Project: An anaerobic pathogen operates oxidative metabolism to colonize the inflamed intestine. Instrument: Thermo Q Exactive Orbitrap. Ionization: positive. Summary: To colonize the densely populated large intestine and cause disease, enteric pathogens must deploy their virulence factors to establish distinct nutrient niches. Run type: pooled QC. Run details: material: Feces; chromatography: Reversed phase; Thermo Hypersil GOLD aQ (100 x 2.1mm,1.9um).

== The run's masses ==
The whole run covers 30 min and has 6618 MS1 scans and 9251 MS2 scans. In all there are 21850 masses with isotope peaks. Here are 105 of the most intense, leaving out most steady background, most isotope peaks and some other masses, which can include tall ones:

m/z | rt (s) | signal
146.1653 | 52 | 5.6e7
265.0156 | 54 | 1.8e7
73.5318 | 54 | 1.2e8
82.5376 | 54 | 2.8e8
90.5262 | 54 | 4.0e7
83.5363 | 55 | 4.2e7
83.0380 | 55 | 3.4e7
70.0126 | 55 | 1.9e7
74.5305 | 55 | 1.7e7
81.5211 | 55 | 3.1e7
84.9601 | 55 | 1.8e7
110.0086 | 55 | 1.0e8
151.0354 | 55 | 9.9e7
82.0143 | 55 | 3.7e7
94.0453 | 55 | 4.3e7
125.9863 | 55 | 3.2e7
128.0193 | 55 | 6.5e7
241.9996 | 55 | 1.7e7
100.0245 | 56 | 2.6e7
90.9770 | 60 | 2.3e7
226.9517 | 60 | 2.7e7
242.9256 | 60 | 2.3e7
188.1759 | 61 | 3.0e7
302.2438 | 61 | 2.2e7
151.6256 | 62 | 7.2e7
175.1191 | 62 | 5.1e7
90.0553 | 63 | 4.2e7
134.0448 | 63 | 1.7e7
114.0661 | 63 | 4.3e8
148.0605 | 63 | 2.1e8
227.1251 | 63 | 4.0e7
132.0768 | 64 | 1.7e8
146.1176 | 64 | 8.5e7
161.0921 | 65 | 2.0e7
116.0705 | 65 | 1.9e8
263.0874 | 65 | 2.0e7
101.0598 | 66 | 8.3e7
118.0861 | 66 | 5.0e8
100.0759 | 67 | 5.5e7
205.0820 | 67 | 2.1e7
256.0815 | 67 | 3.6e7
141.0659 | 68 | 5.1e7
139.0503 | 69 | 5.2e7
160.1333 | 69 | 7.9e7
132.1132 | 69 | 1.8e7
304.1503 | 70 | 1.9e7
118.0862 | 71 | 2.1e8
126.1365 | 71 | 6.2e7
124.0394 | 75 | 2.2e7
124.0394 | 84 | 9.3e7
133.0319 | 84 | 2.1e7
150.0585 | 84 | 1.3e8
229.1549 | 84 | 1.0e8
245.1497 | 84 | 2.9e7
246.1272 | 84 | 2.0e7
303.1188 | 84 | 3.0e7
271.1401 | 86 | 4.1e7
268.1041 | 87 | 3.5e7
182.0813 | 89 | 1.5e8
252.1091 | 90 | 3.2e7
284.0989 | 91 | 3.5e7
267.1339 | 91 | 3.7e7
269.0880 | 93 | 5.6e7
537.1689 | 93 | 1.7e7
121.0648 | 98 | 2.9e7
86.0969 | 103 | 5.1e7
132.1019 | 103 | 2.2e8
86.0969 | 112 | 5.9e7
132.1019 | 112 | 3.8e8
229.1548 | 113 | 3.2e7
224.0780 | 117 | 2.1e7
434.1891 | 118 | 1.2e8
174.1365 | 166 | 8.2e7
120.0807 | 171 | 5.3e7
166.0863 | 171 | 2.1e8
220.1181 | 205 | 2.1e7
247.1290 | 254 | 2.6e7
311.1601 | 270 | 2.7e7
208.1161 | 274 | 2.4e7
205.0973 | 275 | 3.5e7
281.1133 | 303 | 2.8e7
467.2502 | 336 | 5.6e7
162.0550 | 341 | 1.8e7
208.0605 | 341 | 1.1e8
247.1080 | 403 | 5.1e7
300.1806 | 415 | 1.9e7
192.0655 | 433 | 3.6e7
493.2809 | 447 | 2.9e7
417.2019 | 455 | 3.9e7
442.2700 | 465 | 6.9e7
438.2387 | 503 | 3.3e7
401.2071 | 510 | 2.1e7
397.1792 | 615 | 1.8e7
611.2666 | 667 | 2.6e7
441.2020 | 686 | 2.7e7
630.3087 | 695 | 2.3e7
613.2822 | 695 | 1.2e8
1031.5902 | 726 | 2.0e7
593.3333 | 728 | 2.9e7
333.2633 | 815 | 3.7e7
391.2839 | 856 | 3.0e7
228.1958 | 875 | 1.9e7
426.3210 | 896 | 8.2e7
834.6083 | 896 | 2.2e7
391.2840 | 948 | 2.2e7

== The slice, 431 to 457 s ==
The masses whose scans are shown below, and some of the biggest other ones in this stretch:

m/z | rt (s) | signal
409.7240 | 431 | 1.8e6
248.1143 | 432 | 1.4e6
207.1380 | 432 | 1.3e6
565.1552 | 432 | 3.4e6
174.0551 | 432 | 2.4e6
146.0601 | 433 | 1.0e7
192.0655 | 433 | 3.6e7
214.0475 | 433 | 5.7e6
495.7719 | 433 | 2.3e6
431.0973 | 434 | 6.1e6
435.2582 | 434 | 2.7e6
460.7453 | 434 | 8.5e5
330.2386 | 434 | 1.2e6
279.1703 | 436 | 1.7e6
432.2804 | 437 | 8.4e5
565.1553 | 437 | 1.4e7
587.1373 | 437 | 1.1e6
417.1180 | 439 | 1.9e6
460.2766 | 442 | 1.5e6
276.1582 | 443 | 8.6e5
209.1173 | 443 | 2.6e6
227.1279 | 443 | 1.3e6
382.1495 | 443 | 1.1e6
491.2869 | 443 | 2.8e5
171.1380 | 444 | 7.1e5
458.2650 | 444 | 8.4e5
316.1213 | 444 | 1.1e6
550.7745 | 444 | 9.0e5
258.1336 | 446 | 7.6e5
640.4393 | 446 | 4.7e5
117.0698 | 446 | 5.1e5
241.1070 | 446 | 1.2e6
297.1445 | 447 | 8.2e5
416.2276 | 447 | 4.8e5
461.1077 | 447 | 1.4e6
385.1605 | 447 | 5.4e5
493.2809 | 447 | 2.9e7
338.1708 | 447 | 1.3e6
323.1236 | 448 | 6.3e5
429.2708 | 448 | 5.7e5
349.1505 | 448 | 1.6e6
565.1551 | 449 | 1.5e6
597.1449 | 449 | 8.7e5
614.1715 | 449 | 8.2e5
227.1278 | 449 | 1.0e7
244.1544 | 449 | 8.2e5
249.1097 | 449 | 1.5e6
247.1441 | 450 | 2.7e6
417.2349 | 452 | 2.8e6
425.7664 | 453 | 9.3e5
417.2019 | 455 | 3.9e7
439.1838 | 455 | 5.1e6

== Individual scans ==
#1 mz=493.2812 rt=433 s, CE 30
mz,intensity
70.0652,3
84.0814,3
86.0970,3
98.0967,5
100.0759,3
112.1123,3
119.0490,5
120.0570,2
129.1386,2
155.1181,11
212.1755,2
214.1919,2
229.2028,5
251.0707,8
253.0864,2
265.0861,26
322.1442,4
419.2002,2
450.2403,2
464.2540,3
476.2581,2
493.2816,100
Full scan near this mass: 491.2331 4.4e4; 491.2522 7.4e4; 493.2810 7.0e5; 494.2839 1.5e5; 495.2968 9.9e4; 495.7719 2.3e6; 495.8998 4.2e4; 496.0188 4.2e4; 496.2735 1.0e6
Tentatively O=C1C2c3cc(ccc3OC2c2ccc(O)cc2)C2CC(O)=NCCCN1CCCCNCCCN2 or a related isomer (C28H36N4O4, [M+H]+). (p = 0.51). Class: 2-arylbenzofuran flavonoids.
Chance of each structure for C28H36N4O4 [M+H]+:
35% O=C1C2c3cc(ccc3OC2c2ccc(O)cc2)C2CC(O)=NCCCN1CCCCNCCCN2
12% O=C1CC2NCCCNCCCCN(CCCN1)C(=O)C=Cc1ccc(O)c(c1)Oc1ccc2cc1
11% O=C1CC2NCCCNCCCCN(CCCN1)C(=O)C1c3c(cccc32)OC1c1ccc(O)cc1
6% O=C1CC2NCCCCNCCCN(CCCN1)C(=O)C1c3cc2ccc3OC1c1ccc(O)cc1
36% not listed

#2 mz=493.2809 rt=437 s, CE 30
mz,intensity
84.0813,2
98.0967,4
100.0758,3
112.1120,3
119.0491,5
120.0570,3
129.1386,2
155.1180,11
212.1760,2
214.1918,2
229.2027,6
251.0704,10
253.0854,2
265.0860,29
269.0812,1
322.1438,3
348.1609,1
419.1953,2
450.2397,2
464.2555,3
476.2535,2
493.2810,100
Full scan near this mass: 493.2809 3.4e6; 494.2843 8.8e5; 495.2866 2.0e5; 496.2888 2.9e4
Peaks explained: 265.0860 C17H13O3+, 251.0704 C16H11O3+, 229.2027 C11H25N4O+, 155.1180 C8H15N2O+, 119.0491 C8H7O+, 98.0967 C6H12N+. Tentatively O=C1C2c3cc(ccc3OC2c2ccc(O)cc2)C2CC(O)=NCCCN1CCCCNCCCN2 or a related isomer (C28H36N4O4, [M+H]+). (p = 0.52). Class: 2-arylbenzofuran flavonoids.
Chance of each structure for C28H36N4O4 [M+H]+:
35% O=C1C2c3cc(ccc3OC2c2ccc(O)cc2)C2CC(O)=NCCCN1CCCCNCCCN2
12% O=C1CC2NCCCNCCCCN(CCCN1)C(=O)C=Cc1ccc(O)c(c1)Oc1ccc2cc1
11% O=C1CC2NCCCNCCCCN(CCCN1)C(=O)C1c3c(cccc32)OC1c1ccc(O)cc1
6% O=C1CC2NCCCCNCCCN(CCCN1)C(=O)C1c3cc2ccc3OC1c1ccc(O)cc1
36% not listed

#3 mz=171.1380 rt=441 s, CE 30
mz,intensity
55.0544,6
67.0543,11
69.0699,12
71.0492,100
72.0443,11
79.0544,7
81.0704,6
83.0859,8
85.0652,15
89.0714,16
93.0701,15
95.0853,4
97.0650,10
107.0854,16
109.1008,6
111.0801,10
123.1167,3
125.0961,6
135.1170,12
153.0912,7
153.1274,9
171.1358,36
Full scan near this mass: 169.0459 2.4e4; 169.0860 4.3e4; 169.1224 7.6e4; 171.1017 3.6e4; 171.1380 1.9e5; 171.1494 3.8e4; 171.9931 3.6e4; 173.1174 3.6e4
Composition C10H19O2+; not identified further. (p = 1.00)

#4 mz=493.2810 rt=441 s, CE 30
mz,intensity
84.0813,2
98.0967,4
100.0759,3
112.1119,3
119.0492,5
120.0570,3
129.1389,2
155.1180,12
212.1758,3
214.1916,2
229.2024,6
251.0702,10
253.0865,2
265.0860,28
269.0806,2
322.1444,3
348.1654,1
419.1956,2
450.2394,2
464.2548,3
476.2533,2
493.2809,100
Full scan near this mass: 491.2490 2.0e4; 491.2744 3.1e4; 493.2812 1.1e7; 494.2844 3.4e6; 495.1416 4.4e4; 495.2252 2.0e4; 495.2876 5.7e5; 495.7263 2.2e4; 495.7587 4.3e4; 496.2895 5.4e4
Tentatively O=C1C2c3cc(ccc3OC2c2ccc(O)cc2)C2CC(O)=NCCCN1CCCCNCCCN2 or a related isomer (C28H36N4O4, [M+H]+). (p = 0.52). Class: 2-arylbenzofuran flavonoids.
Chance of each structure for C28H36N4O4 [M+H]+:
35% O=C1C2c3cc(ccc3OC2c2ccc(O)cc2)C2CC(O)=NCCCN1CCCCNCCCN2
12% O=C1CC2NCCCNCCCCN(CCCN1)C(=O)C=Cc1ccc(O)c(c1)Oc1ccc2cc1
11% O=C1CC2NCCCNCCCCN(CCCN1)C(=O)C1c3c(cccc32)OC1c1ccc(O)cc1
6% O=C1CC2NCCCCNCCCN(CCCN1)C(=O)C1c3cc2ccc3OC1c1ccc(O)cc1
36% not listed

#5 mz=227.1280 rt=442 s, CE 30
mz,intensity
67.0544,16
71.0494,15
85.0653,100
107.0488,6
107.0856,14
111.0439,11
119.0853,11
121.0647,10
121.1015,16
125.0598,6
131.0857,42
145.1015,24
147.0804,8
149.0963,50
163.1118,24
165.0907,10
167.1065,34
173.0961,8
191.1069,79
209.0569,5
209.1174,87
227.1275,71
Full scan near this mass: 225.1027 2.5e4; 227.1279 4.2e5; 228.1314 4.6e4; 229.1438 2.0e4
Level 3: C12H18O4 | [M+H]+ | 12-hydroxyjasmonic acid or isomer | O=C(O)CC1CCC(=O)C1CC=CCCO. Compound class: Lipids and lipid-like molecules / Fatty Acyls.

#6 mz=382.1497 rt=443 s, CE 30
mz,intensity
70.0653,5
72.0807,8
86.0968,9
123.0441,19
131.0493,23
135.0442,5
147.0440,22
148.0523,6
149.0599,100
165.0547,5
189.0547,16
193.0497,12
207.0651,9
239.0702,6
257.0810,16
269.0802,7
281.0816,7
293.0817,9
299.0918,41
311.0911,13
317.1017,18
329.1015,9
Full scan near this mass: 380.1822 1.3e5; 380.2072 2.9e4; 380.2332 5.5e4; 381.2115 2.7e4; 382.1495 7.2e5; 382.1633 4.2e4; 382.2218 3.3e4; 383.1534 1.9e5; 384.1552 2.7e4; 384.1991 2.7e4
Assigned ions: 317.1017 C17H17O6+, 299.0918 C17H15O5+, 149.0599 C9H9O2+, 147.0440 C9H7O2+, 131.0493 C9H7O+, 123.0441 C7H7O2+. Ion C18H24NO8+, likely [M+NH4]+ of C18H20O8; structure open. (p = 0.99)

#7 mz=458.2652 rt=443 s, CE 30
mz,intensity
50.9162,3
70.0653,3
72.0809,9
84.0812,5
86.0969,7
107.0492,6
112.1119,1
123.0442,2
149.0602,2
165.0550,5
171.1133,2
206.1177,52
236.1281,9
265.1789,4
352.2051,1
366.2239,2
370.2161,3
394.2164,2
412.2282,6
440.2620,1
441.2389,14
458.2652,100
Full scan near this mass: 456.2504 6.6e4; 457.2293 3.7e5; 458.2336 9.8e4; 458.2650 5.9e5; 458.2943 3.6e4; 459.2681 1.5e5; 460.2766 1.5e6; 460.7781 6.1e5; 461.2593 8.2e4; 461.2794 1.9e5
Composition C25H36N3O5+; not identified further. (p = 1.00) Class: Phenols.

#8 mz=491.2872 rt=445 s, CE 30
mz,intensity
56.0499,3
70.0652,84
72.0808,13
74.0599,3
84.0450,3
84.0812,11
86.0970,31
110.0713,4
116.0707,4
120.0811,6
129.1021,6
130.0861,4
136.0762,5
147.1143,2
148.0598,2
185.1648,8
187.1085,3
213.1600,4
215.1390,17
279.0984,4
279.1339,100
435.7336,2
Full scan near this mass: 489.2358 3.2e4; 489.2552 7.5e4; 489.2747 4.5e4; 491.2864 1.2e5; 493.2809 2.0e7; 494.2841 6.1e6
Assigned ions: 279.1339 C14H19N2O4+, 215.1390 C10H19N2O3+, 86.0970 C5H12N+, 84.0812 C5H10N+, 72.0808 C4H10N+, 70.0652 C4H8N+. Ion C25H39N4O6+, likely [M+H]+ of C25H38N4O6; structure open. (p = 0.97).
Chance of each structure for C25H38N4O6 [M+H]+:
8% CCC(C)C(N)C(=O)NC(C(=O)N1CCCC1C(=O)NC(Cc1ccc(O)cc1)C(=O)O)C(C)C (in silico)
3% CCC(C)C(NC(=O)C(N)C(C)C)C(=O)N1CCCC1C(=O)NC(Cc1ccc(O)cc1)C(=O)O (in silico)
89% not listed

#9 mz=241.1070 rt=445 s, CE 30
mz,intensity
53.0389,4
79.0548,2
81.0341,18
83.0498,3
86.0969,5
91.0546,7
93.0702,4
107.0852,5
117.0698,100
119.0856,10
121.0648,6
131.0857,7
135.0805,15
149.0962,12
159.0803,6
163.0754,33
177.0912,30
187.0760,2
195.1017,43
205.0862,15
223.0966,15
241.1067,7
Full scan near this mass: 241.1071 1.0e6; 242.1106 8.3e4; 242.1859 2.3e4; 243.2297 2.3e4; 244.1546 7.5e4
Fragments: 195.1017 C11H15O3+, 177.0912 C11H13O2+, 163.0754 C10H11O2+, 135.0805 C9H11O+, 117.0698 C9H9+, 81.0341 C5H5O+. Composition C12H17O5+; not identified further. (p = 1.00)

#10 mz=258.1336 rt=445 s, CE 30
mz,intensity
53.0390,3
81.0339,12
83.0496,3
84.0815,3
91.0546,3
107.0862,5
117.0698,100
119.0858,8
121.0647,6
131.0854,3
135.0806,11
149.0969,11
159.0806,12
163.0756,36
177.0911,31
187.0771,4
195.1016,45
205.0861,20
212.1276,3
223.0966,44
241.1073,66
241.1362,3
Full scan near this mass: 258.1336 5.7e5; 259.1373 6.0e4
Composition C12H20NO5+; not identified further. (p = 1.00)

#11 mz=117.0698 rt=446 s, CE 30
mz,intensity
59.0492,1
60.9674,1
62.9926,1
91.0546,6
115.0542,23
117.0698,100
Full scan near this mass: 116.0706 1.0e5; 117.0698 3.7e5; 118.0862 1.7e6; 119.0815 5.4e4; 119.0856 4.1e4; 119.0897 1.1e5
Comes out with scan 9, whose fragments include this mass, so it may be a piece broken off in the ion source. Without that clue: Composition C9H9+; not identified further.

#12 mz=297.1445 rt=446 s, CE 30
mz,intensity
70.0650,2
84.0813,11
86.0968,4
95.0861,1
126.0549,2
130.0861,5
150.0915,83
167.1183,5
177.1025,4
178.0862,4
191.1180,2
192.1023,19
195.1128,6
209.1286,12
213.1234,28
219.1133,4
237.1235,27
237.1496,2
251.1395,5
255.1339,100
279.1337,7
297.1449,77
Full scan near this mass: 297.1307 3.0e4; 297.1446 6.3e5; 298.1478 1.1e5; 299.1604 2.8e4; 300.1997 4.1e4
Fragments: 255.1339 C12H19N2O4+, 237.1235 C12H17N2O3+, 213.1234 C10H17N2O3+, 209.1286 C11H17N2O2+, 192.1023 C11H14NO2+, 150.0915 C9H12NO+. Ion formula probably C14H21N2O5+. (p = 0.51)

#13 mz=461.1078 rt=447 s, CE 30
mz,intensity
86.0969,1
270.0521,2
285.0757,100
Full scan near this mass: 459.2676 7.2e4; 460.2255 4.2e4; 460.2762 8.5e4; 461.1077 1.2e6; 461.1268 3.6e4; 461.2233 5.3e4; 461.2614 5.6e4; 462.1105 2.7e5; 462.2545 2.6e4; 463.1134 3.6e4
Composition C22H21O11+; not identified further. (p = 1.00)

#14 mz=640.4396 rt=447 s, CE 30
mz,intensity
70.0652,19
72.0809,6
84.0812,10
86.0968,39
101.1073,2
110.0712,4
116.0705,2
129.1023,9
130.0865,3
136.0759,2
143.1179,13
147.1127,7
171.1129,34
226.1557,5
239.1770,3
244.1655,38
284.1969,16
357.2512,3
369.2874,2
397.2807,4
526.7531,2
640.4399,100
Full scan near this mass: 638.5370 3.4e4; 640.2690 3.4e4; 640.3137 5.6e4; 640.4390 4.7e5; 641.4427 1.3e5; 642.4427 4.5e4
Assigned product ions: 244.1655 C11H22N3O3+, 171.1129 C8H15N2O2+, 86.0968 C5H12N+, 70.0652 C4H8N+. Ion C31H58N7O7+, likely [M+H]+ of C31H57N7O7; structure open. (p = 0.99)

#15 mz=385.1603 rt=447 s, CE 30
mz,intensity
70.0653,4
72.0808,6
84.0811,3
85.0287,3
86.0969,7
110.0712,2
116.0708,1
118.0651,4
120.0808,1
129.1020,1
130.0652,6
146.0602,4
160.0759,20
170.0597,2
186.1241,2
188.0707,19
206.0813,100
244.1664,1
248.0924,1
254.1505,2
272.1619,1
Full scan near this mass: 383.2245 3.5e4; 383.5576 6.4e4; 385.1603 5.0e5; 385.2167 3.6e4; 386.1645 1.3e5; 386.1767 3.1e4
Ion C17H25N2O8+, likely [M+NH4]+ of C17H21NO8; structure open. (p = 0.97). Class: Indoles and derivatives.
Chance of each structure for C17H21NO8 [M+NH4]+:
12% O=C(O)C(Cc1c[nH]c2ccccc12)OC1OC(CO)C(O)C(O)C1O (in silico)
88% not listed

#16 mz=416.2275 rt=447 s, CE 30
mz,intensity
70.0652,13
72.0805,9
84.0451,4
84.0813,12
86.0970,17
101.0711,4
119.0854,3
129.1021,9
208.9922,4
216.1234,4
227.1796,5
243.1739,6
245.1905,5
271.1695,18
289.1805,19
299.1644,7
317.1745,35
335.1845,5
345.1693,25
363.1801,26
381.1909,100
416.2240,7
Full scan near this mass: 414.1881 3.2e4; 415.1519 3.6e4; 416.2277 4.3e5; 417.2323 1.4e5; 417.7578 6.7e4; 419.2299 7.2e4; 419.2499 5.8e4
Composition C20H34NO8+; not identified further. (p = 0.99)

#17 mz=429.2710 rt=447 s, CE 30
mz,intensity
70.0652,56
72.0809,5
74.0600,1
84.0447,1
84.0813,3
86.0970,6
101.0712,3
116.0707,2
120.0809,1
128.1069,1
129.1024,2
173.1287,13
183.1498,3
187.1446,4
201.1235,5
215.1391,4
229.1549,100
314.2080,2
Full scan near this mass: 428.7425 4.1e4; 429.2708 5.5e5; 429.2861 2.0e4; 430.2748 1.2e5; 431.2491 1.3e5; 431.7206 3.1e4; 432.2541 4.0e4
Assigned product ions: 229.1549 C11H21N2O3+, 70.0652 C4H8N+. Ion C20H37N4O6+, likely [M+H]+ of C20H36N4O6; structure open. (p = 0.99).
Chance of each structure for C20H36N4O6 [M+H]+:
9% CCC(C)C(NC(=O)C1CCCN1C(=O)C(NC(=O)C(N)C(C)O)C(C)C)C(=O)O (in silico)
3% CC(C)CC(NC(=O)C1CCCN1C(=O)C(NC(=O)C(N)C(C)O)C(C)C)C(=O)O (in silico)
88% not listed

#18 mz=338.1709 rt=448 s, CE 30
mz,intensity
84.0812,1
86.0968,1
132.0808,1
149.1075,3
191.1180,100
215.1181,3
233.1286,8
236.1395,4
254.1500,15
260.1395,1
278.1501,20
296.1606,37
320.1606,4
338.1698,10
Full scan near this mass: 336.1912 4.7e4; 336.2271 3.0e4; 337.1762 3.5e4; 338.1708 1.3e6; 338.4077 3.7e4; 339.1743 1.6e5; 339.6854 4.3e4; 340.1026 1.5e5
Assigned product ions: 296.1606 C14H22N3O4+, 278.1501 C14H20N3O3+, 254.1500 C12H20N3O3+, 191.1180 C11H15N2O+. Composition C16H24N3O5+; not identified further. (p = 0.94) Class: Carboxylic acids and derivatives.

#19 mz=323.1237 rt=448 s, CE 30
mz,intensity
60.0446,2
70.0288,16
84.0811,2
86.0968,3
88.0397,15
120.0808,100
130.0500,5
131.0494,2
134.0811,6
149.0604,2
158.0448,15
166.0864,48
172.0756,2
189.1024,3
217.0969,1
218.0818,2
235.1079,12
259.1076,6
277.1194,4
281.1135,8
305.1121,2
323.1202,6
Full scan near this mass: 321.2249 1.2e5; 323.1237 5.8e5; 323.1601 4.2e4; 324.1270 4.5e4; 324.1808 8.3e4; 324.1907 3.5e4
Fragment formulas: 235.1079 C12H15N2O3+, 166.0864 C9H12NO2+, 158.0448 C6H8NO4+, 120.0808 C8H10N+, 88.0397 C3H6NO2+, 70.0288 C3H4NO+. Ion C15H19N2O6+, likely [M+H]+ of C15H18N2O6; structure open. (p = 0.98). Class: Carboxylic acids and derivatives.
Chance of each structure for C15H18N2O6 [M+H]+:
21% CC(=O)NC(CC(=O)O)C(=O)NC(Cc1ccccc1)C(=O)O (in silico)
79% not listed

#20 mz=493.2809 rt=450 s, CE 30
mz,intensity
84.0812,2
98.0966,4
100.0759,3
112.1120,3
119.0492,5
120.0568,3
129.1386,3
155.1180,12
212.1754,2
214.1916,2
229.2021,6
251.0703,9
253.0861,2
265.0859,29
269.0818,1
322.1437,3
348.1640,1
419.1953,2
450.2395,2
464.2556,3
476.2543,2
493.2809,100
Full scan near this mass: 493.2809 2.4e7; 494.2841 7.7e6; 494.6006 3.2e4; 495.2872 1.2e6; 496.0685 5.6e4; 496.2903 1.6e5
Assigned ions: 265.0859 C17H13O3+, 155.1180 C8H15N2O+. Tentatively O=C1C2c3cc(ccc3OC2c2ccc(O)cc2)C2CC(O)=NCCCN1CCCCNCCCN2 or a related isomer (C28H36N4O4, [M+H]+). (p = 0.52). Class: 2-arylbenzofuran flavonoids.
Chance of each structure for C28H36N4O4 [M+H]+:
35% O=C1C2c3cc(ccc3OC2c2ccc(O)cc2)C2CC(O)=NCCCN1CCCCNCCCN2
12% O=C1CC2NCCCNCCCCN(CCCN1)C(=O)C=Cc1ccc(O)c(c1)Oc1ccc2cc1
11% O=C1CC2NCCCNCCCCN(CCCN1)C(=O)C1c3c(cccc32)OC1c1ccc(O)cc1
6% O=C1CC2NCCCCNCCCN(CCCN1)C(=O)C1c3cc2ccc3OC1c1ccc(O)cc1
36% not listed

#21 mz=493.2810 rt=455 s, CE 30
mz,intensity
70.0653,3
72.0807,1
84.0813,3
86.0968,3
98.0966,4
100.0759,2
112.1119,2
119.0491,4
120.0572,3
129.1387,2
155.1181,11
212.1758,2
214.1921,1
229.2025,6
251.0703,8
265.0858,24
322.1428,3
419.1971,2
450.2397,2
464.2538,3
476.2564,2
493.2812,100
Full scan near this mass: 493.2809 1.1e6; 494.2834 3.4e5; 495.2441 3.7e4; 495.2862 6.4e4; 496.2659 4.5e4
Tentatively O=C1C2c3cc(ccc3OC2c2ccc(O)cc2)C2CC(O)=NCCCN1CCCCNCCCN2 or a related isomer (C28H36N4O4, [M+H]+). (p = 0.52). Class: 2-arylbenzofuran flavonoids.
Chance of each structure for C28H36N4O4 [M+H]+:
35% O=C1C2c3cc(ccc3OC2c2ccc(O)cc2)C2CC(O)=NCCCN1CCCCNCCCN2
12% O=C1CC2NCCCNCCCCN(CCCN1)C(=O)C=Cc1ccc(O)c(c1)Oc1ccc2cc1
11% O=C1CC2NCCCNCCCCN(CCCN1)C(=O)C1c3c(cccc32)OC1c1ccc(O)cc1
6% O=C1CC2NCCCCNCCCN(CCCN1)C(=O)C1c3cc2ccc3OC1c1ccc(O)cc1
36% not listed

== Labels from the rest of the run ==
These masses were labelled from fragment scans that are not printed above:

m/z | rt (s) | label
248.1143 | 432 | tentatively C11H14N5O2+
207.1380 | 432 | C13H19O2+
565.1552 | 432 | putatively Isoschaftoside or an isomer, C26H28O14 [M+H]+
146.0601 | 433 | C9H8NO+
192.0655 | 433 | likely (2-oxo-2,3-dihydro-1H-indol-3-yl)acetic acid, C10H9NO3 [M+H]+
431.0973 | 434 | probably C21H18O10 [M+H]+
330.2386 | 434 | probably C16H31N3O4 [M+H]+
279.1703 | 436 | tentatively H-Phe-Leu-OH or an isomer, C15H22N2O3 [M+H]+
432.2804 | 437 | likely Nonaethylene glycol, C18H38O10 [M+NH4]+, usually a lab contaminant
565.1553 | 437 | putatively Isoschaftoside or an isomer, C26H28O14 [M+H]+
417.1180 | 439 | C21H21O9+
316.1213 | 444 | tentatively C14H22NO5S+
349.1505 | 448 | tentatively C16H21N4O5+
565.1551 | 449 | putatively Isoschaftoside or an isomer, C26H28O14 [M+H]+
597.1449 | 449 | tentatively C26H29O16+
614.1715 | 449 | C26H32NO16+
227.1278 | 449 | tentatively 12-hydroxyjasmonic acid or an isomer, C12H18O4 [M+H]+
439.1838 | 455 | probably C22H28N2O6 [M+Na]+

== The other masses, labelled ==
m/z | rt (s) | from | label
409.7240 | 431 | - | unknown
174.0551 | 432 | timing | probably [M+H-H2O]+ of the molecule that gives 192.0655 (likely (2-oxo-2,3-dihydro-1H-indol-3-yl)acetic acid)
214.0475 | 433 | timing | probably [M+Na]+ of the molecule that gives 192.0655 (likely (2-oxo-2,3-dihydro-1H-indol-3-yl)acetic acid)
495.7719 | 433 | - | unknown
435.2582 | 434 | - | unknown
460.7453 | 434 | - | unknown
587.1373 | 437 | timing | probably [M+Na]+ of the molecule that gives 565.1553 (putatively Isoschaftoside or an isomer)
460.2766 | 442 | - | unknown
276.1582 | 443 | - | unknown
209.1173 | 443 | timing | probably [M+H-H2O]+ of the molecule that gives 227.1279 (tentatively 12-hydroxyjasmonic acid or an isomer)
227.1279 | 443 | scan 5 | tentatively 12-hydroxyjasmonic acid or an isomer, C12H18O4 [M+H]+
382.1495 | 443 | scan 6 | probably C18H20O8 [M+NH4]+
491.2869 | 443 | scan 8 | probably C25H38N4O6 [M+H]+
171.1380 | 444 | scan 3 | C10H19O2+
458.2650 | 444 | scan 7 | C25H36N3O5+
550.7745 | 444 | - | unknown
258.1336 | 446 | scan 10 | C12H20NO5+
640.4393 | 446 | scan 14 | probably C31H57N7O7 [M+H]+
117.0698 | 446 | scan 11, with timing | C9H9+, probably an in-source fragment of the molecule that gives 241.1070 (C12H17O5+)
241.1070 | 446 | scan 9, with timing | C12H17O5+, probably an in-source fragment of the molecule that gives 258.1336 (C12H20NO5+)
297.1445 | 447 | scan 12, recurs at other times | tentatively C14H21N2O5+ (perhaps background, or a peak's tail)
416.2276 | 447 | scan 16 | C20H34NO8+
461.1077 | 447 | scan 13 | C22H21O11+
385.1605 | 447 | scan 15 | probably C17H21NO8 [M+NH4]+
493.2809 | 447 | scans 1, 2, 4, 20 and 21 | tentatively O=C1C2c3cc(ccc3OC2c2ccc(O)cc2)C2CC(O)=NCCCN1CCCCNCCCN2 or an isomer, C28H36N4O4 [M+H]+
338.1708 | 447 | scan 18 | C16H24N3O5+
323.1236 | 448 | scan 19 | probably C15H18N2O6 [M+H]+
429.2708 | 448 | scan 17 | probably C20H36N4O6 [M+H]+
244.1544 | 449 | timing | probably [M+NH4]+ of the molecule that gives 227.1278 (tentatively 12-hydroxyjasmonic acid or an isomer)
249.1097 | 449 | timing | probably [M+Na]+ of the molecule that gives 227.1278 (tentatively 12-hydroxyjasmonic acid or an isomer)
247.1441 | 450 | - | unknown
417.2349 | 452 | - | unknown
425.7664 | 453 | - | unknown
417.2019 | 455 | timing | probably [M+H]+ of the molecule that gives 439.1838 (C22H28N2O6)

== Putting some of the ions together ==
- At 433 s, 3 masses probably come from one molecule, likely (2-oxo-2,3-dihydro-1H-indol-3-yl)acetic acid (C10H9NO3): 192.0655 [M+H]+, 214.0475 [M+Na]+ and 174.0551 [M+H-H2O]+.
- At 437 s, 2 masses probably come from one molecule, putatively Isoschaftoside or an isomer (C26H28O14): 565.1553 [M+H]+ and 587.1373 [M+Na]+.
- At 443 s, 2 masses probably come from one molecule, tentatively 12-hydroxyjasmonic acid or an isomer (C12H18O4): 227.1279 [M+H]+ and 209.1173 [M+H-H2O]+.
- At 449 s, 3 masses probably come from one molecule, tentatively 12-hydroxyjasmonic acid or an isomer (C12H18O4): 227.1278 [M+H]+, 249.1097 [M+Na]+ and 244.1544 [M+NH4]+.
- At 455 s, 2 masses probably come from one molecule, C22H28N2O6: 439.1838 [M+Na]+ and 417.2019 [M+H]+.